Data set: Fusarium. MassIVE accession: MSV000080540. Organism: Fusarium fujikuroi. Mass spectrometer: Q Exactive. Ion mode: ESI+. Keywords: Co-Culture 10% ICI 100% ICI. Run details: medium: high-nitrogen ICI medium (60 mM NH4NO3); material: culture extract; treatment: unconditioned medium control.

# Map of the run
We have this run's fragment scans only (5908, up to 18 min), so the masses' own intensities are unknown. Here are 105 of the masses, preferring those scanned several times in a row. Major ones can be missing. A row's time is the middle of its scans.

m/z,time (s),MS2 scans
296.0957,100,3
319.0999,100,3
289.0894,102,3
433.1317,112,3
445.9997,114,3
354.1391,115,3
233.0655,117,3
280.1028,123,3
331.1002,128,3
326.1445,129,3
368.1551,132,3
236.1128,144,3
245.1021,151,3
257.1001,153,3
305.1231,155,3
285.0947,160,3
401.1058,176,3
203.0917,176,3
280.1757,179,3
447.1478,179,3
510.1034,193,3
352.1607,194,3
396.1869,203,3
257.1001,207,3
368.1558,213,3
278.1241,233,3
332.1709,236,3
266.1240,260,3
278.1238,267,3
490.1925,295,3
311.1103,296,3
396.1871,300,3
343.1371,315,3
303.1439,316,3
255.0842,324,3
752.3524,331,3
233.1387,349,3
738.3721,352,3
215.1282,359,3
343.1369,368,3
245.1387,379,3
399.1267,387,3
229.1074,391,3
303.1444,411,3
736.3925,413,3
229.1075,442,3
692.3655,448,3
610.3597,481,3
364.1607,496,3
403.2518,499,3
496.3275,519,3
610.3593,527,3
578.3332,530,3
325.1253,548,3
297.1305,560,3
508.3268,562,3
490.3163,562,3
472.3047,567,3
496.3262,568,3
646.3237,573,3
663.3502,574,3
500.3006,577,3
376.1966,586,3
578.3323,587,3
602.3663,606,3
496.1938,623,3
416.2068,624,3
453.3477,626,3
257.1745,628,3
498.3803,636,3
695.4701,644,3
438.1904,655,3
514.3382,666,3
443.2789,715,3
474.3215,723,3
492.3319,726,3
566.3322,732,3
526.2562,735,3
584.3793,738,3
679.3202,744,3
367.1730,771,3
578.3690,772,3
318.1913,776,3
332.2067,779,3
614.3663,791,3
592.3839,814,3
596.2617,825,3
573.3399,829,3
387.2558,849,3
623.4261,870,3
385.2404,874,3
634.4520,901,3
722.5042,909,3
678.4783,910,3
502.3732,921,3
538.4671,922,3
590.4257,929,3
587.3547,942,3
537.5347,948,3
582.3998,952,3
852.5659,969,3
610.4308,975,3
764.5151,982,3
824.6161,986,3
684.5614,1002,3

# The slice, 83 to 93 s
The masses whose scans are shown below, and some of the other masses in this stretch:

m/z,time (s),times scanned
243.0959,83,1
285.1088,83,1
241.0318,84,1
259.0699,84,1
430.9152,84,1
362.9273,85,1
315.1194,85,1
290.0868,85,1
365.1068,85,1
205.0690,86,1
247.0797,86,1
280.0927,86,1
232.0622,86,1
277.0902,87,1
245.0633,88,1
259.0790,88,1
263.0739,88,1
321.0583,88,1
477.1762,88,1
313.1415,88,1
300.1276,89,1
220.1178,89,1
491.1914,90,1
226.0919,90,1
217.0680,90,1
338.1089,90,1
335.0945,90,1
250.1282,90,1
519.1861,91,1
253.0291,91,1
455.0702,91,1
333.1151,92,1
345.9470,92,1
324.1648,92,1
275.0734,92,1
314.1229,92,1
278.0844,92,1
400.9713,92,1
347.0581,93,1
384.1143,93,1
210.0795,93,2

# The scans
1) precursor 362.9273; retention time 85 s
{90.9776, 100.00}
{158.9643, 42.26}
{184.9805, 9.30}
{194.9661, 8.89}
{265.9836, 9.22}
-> Reads as salt cluster ion.

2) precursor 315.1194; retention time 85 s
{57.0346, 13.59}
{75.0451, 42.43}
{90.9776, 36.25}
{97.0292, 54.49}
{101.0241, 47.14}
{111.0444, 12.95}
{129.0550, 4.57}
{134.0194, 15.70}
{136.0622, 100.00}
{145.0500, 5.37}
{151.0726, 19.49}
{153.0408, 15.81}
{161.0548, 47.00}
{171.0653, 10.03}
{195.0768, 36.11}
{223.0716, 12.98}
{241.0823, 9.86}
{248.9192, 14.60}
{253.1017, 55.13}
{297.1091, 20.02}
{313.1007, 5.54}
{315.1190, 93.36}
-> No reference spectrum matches. No formula scored well. Neutral losses: H2O to 297.1091. Small ions: 101.0241 C4H5O3+, 97.0292 C5H5O2+, 75.0451 C3H7O2+, 57.0346 C3H5O+.

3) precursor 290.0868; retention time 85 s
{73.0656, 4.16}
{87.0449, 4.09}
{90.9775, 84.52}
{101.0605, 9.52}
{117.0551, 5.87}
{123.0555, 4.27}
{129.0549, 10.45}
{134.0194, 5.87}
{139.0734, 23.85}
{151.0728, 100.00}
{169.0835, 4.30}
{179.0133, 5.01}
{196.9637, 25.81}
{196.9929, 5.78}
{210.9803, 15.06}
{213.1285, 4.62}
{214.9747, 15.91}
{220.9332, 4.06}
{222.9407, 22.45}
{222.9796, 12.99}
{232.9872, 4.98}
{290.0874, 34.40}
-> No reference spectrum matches. No formula scored well. Small ions: 117.0551 C5H9O3+, 101.0605 C5H9O2+.

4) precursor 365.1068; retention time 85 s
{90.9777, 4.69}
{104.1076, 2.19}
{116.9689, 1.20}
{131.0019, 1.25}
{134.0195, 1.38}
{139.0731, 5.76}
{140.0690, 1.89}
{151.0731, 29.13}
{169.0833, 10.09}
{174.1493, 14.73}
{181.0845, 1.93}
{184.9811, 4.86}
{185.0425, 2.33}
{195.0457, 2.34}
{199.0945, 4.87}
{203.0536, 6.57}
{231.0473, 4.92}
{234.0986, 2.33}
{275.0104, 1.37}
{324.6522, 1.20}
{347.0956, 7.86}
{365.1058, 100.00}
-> Ion formula probably C12H22NaO11+.
Fragment ions:
  365.1058: precursor
  347.0956: C12H20NaO10+ (loss of H2O)
  231.0473: C7H12NaO7+ (loss of C5H10O4)
  203.0536: C6H12NaO6+ (loss of C6H10O5)
  199.0945: C8H16NaO4+ (loss of C4H6O7)
  185.0425: C6H10NaO5+ (loss of C6H12O6)
  181.0845: C8H14NaO3+ (loss of C4H8O8)
  169.0833: C7H14NaO3+ (loss of C5H8O8)
  151.0731: C7H12NaO2+
  139.0731: C6H12NaO2+

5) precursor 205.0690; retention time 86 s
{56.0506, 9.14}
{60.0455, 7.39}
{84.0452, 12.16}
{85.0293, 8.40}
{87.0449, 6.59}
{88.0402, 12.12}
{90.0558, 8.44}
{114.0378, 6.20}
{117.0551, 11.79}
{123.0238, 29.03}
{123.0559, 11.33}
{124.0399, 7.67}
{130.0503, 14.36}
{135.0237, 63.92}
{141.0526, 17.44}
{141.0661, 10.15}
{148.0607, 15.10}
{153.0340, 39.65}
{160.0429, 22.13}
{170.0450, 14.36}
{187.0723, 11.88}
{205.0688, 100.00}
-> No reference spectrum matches. No formula scored well. Neutral losses: CH2O2 + H2O to 141.0526. Small ions: 141.0661 C6H9N2O2+, 130.0503 C5H8NO3+, 124.0399 C6H6NO2+, 123.0559 C6H7N2O+, 88.0402 C3H6NO2+, 84.0452 C4H6NO+, 60.0455 C2H6NO+. Commonly read as 84.0452 (glutamate or glutamine fragment), though other structures fit.

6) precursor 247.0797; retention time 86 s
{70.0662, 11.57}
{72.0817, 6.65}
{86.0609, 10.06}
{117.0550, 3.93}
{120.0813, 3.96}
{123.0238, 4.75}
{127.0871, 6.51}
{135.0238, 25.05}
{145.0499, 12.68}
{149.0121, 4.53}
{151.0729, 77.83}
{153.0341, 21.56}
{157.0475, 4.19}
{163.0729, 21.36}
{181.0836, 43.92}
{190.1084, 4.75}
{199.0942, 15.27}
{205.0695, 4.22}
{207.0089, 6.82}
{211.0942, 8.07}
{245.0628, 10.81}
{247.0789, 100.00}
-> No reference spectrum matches. No formula scored well. Small ions: 117.0550 C5H9O3+, 86.0609 C4H8NO+, 72.0817 C4H10N+, 70.0662 C4H8N+.

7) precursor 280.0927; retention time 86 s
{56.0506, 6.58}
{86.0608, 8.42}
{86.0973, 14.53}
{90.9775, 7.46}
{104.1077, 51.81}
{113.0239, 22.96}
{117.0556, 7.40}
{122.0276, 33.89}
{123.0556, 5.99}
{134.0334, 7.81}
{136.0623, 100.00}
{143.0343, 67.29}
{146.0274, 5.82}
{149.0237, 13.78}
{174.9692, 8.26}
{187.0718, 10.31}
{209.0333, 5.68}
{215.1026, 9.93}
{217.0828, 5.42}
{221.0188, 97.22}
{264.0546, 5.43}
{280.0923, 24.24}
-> Ion formula probably C8H20NNaO6P+.
Fragment ions:
  280.0923: precursor
  221.0188: C5H11NaO6P+ (loss of C3H9N)
  117.0556: C5H9O3+
  113.0239: C5H5O3+
  104.1077: C5H14NO+ (loss of C3H6NaO5P)
  86.0973: C5H12N+ (loss of C3H8NaO6P)
  86.0608: C4H8NO+
  56.0506: C3H6N+

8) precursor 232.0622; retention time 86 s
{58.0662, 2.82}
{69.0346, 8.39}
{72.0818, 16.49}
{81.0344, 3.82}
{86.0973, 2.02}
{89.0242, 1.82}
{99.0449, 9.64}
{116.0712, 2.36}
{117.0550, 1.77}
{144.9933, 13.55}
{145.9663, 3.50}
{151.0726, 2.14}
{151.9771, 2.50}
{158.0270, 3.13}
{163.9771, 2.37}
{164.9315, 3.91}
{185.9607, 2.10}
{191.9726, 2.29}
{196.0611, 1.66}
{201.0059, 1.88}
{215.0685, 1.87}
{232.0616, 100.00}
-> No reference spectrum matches. No formula scored well. Small ions: 99.0449 C5H7O2+, 81.0344 C5H5O+, 69.0346 C4H5O+.

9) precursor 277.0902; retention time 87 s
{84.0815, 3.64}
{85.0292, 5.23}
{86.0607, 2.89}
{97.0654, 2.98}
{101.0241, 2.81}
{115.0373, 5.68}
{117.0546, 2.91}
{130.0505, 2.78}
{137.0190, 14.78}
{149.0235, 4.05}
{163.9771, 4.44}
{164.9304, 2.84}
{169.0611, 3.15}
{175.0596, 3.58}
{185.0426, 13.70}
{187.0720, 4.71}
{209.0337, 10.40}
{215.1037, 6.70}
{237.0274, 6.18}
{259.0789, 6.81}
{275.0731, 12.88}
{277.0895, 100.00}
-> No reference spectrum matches. No formula scored well. Neutral losses: C6H10O5 to 115.0373. Small ions: 169.0611 C7H9N2O3+, 130.0505 C5H8NO3+, 117.0546 C5H9O3+, 101.0241 C4H5O3+, 97.0654 C6H9O+, 86.0607 C4H8NO+, 85.0292 C4H5O2+, 84.0815 C5H10N+. Commonly read as 84.0815 (lysine or pipecolate immonium), though other structures fit.

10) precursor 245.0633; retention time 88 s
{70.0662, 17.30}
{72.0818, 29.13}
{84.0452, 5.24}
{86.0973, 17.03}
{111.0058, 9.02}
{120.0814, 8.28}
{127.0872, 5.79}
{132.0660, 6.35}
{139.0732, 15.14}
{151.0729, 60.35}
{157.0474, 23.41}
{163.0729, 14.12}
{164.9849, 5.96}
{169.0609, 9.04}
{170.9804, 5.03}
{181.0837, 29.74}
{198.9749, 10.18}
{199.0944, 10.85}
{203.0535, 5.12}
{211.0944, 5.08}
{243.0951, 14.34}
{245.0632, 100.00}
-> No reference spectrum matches. No formula scored well. Small ions: 169.0609 C7H9N2O3+.

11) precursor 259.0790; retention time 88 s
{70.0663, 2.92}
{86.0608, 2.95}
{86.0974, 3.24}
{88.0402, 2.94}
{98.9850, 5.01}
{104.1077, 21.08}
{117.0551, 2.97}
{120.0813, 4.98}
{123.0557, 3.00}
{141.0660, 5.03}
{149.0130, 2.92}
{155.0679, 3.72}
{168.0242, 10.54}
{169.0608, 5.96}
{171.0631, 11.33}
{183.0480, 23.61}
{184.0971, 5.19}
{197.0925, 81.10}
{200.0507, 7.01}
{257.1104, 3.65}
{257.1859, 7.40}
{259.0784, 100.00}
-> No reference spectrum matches. No formula scored well. Small ions: 169.0608 C7H9N2O3+, 141.0660 C6H9N2O2+.

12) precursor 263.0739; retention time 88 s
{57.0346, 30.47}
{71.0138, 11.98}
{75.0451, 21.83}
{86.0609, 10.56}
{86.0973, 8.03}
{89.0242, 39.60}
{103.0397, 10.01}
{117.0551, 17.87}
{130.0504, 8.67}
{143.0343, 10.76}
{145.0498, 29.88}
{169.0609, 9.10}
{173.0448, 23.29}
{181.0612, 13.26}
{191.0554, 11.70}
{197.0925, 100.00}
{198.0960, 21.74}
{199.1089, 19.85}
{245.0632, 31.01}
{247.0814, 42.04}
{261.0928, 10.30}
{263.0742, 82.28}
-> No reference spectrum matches. No formula scored well. Small ions: 169.0609 C7H9N2O3+, 130.0504 C5H8NO3+, 117.0551 C5H9O3+, 103.0397 C4H7O3+, 89.0242 C3H5O3+, 86.0609 C4H8NO+, 75.0451 C3H7O2+, 71.0138 C3H3O2+.

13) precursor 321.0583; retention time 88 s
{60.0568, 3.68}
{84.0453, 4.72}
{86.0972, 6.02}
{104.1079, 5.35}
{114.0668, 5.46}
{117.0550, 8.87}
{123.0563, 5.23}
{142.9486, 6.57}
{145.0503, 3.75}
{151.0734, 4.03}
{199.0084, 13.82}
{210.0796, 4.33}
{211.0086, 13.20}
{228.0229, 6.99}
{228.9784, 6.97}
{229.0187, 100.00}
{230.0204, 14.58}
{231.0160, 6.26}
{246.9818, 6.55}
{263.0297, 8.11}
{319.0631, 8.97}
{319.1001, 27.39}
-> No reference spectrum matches. No formula scored well. Small ions: 117.0550 C5H9O3+, 104.1079 C5H14NO+, 86.0972 C5H12N+.

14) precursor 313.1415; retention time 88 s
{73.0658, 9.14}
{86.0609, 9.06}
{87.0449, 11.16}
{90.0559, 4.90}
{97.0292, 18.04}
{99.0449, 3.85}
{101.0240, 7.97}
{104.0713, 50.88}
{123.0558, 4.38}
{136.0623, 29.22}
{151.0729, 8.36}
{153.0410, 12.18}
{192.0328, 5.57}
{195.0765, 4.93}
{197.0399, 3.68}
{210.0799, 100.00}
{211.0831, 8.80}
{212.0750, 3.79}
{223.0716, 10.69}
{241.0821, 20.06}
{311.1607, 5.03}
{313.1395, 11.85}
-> Ion formula probably C19H21O4+. This spectrum alone may not be enough to confirm it. Some main peaks are unassigned, so the spectrum may be mixed.

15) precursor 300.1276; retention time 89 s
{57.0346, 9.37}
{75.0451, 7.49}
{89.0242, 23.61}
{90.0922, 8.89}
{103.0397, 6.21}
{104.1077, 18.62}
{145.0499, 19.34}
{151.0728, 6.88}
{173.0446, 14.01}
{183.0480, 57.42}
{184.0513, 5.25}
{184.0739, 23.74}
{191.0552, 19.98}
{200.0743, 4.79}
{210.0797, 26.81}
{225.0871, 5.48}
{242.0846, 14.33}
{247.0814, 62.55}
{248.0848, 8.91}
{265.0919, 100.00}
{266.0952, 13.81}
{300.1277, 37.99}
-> C10H22NO9+; most likely C10H18O9 as [M+NH4]+. No structure assigned. This scan alone may not settle the call.
Fragment ions:
  300.1277: precursor
  265.0919: C10H17O8+ (loss of H2O + NH3)
  247.0814: C10H15O7+ (loss of 2 H2O + NH3)
  191.0552: C7H11O6+
  173.0446: C7H9O5+
  145.0499: C6H9O4+
  103.0397: C4H7O3+ (loss of C6H15NO6)
  89.0242: C3H5O3+
  75.0451: C3H7O2+
  57.0346: C3H5O+

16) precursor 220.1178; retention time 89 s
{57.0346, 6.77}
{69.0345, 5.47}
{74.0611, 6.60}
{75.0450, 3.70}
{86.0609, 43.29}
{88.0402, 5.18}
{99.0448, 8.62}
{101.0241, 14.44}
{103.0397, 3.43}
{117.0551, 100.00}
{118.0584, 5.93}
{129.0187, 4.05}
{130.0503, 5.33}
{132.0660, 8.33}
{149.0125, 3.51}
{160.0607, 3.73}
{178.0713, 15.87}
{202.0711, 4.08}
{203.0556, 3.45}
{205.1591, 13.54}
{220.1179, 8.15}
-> C9H18NO5+; most likely C9H17NO5 as [M+H]+. No structure assigned.
Fragment ions:
  220.1179: precursor
  178.0713: C6H12NO5+ (loss of C3H6)
  132.0660: C5H10NO3+ (loss of C4H8O2)
  130.0503: C5H8NO3+ (loss of C4H10O2)
  117.0551: C5H9O3+ (loss of C4H9NO2)
  101.0241: C4H5O3+ (loss of C5H13NO2)
  99.0448: C5H7O2+ (loss of C4H11NO3)
  88.0402: C3H6NO2+ (loss of C6H12O3)
  86.0609: C4H8NO+ (loss of C5H10O4)
  74.0611: C3H8NO+ (loss of C6H10O4)
  69.0345: C4H5O+ (loss of C5H13NO4)
  57.0346: C3H5O+ (loss of C6H13NO4)

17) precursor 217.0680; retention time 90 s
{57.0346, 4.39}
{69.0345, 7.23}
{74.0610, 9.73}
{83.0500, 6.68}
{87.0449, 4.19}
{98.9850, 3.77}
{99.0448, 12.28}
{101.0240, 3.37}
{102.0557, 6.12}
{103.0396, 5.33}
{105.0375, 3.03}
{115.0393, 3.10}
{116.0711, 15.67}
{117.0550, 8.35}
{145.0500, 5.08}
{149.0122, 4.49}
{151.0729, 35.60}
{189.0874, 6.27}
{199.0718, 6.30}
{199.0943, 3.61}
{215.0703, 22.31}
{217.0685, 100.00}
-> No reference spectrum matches. No formula scored well. Small ions: 117.0550 C5H9O3+, 103.0396 C4H7O3+, 87.0449 C4H7O2+, 57.0346 C3H5O+.

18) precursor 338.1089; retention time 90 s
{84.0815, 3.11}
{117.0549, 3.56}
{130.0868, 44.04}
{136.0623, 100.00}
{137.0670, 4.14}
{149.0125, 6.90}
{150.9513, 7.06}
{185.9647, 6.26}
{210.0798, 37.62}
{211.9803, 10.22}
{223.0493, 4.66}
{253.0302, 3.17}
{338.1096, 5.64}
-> Ion formula probably C13H16N5O6+.
Possible structures for C13H15N5O6 [M+H]+ (probability):
  Nc1ncnc2c1ncn2C1OC2C(O)CC(C(=O)O)OC2C1O (0.13)
  not listed (0.87)
Fragment ions:
  338.1096: precursor
  136.0623: C5H6N5+
  130.0868: C6H12NO2+

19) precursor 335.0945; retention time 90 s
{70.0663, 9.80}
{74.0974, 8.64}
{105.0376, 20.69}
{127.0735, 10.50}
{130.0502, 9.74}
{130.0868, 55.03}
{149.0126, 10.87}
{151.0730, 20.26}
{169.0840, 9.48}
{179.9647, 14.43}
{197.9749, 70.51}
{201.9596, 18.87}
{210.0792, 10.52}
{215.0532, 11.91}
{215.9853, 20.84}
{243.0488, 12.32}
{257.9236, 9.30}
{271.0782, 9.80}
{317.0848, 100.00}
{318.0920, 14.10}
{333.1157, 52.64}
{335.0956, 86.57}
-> Ion formula probably C11H20NaO10+. This scan alone may not settle the call.

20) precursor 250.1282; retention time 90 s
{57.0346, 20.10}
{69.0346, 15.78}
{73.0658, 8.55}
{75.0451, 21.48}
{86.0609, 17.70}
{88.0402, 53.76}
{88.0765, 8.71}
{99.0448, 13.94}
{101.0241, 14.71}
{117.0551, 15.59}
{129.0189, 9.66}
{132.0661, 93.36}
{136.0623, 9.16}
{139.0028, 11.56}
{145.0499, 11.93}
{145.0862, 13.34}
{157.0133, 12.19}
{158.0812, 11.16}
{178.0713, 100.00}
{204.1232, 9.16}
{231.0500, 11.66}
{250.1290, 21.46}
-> C10H20NO6+; most likely C10H19NO6 as [M+H]+. No structure assigned. Class: Carboxylic acids and derivatives.
Fragment ions:
  250.1290: precursor
  204.1232: C9H18NO4+ (loss of CH2O2)
  178.0713: C6H12NO5+ (loss of C4H8O)
  158.0812: C7H12NO3+ (loss of C3H8O3)
  145.0862: C7H13O3+ (loss of C3H7NO3)
  145.0499: C6H9O4+ (loss of C4H11NO2)
  132.0661: C5H10NO3+ (loss of C5H10O3)
  129.0189: C5H5O4+
  117.0551: C5H9O3+ (loss of C5H11NO3)
  101.0241: C4H5O3+ (loss of C6H15NO3)
  99.0448: C5H7O2+ (loss of C5H13NO4)
  88.0765: C4H10NO+ (loss of C6H10O5)
  88.0402: C3H6NO2+ (loss of C7H14O4)
  86.0609: C4H8NO+ (loss of C6H12O5)
  75.0451: C3H7O2+ (loss of C7H13NO4)
  73.0658: C4H9O+ (loss of C6H11NO5)
  69.0346: C4H5O+ (loss of C6H15NO5)
  57.0346: C3H5O+ (loss of C7H15NO5)

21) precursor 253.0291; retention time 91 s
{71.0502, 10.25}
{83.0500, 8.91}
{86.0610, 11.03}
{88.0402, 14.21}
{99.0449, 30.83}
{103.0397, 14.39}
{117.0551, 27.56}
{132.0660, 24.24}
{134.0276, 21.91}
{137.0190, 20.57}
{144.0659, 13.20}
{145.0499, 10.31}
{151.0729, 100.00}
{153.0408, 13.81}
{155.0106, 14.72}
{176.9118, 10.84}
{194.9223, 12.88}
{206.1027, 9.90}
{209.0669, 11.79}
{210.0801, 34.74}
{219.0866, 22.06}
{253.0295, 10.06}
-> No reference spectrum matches. No formula scored well. Small ions: 99.0449 C5H7O2+, 88.0402 C3H6NO2+, 83.0500 C5H7O+, 71.0502 C4H7O+.

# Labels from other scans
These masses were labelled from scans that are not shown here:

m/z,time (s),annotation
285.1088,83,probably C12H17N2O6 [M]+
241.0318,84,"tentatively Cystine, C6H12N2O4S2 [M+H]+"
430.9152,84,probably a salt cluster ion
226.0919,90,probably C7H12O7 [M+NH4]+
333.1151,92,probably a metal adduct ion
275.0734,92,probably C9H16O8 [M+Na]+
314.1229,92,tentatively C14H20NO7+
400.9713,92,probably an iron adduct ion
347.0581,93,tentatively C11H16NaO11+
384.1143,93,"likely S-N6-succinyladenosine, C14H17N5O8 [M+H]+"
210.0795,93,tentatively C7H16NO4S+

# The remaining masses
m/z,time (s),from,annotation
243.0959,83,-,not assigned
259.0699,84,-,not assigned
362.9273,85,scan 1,probably a salt cluster ion
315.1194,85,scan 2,not assigned
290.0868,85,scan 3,not assigned
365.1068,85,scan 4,tentatively C12H22NaO11+
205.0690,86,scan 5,not assigned
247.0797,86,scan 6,not assigned
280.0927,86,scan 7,tentatively C8H20NNaO6P+
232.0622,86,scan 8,not assigned
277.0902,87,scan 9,not assigned
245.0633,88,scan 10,not assigned
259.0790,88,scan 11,not assigned
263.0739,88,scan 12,not assigned
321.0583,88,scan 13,not assigned
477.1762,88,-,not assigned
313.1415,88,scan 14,tentatively C19H21O4+ (the spectrum may be mixed)
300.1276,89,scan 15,probably C10H18O9 [M+NH4]+
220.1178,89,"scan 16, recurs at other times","probably C9H17NO5 [M+H]+ (perhaps background, or a peak's tail)"
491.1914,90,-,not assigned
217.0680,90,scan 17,not assigned
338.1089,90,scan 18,tentatively C13H16N5O6+
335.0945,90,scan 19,tentatively C11H20NaO10+
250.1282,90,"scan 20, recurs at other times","probably C10H19NO6 [M+H]+ (perhaps background, or a peak's tail)"
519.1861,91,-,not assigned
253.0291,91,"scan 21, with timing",probably [M+2Na-H]+ of the molecule that gives 226.0919 (C7H12O7)
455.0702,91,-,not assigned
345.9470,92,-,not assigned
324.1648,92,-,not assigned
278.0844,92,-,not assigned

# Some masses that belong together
- At 90 s, 2 masses probably come from one molecule, C7H12O7: 226.0919 [M+NH4]+ and 253.0291 [M+2Na-H]+.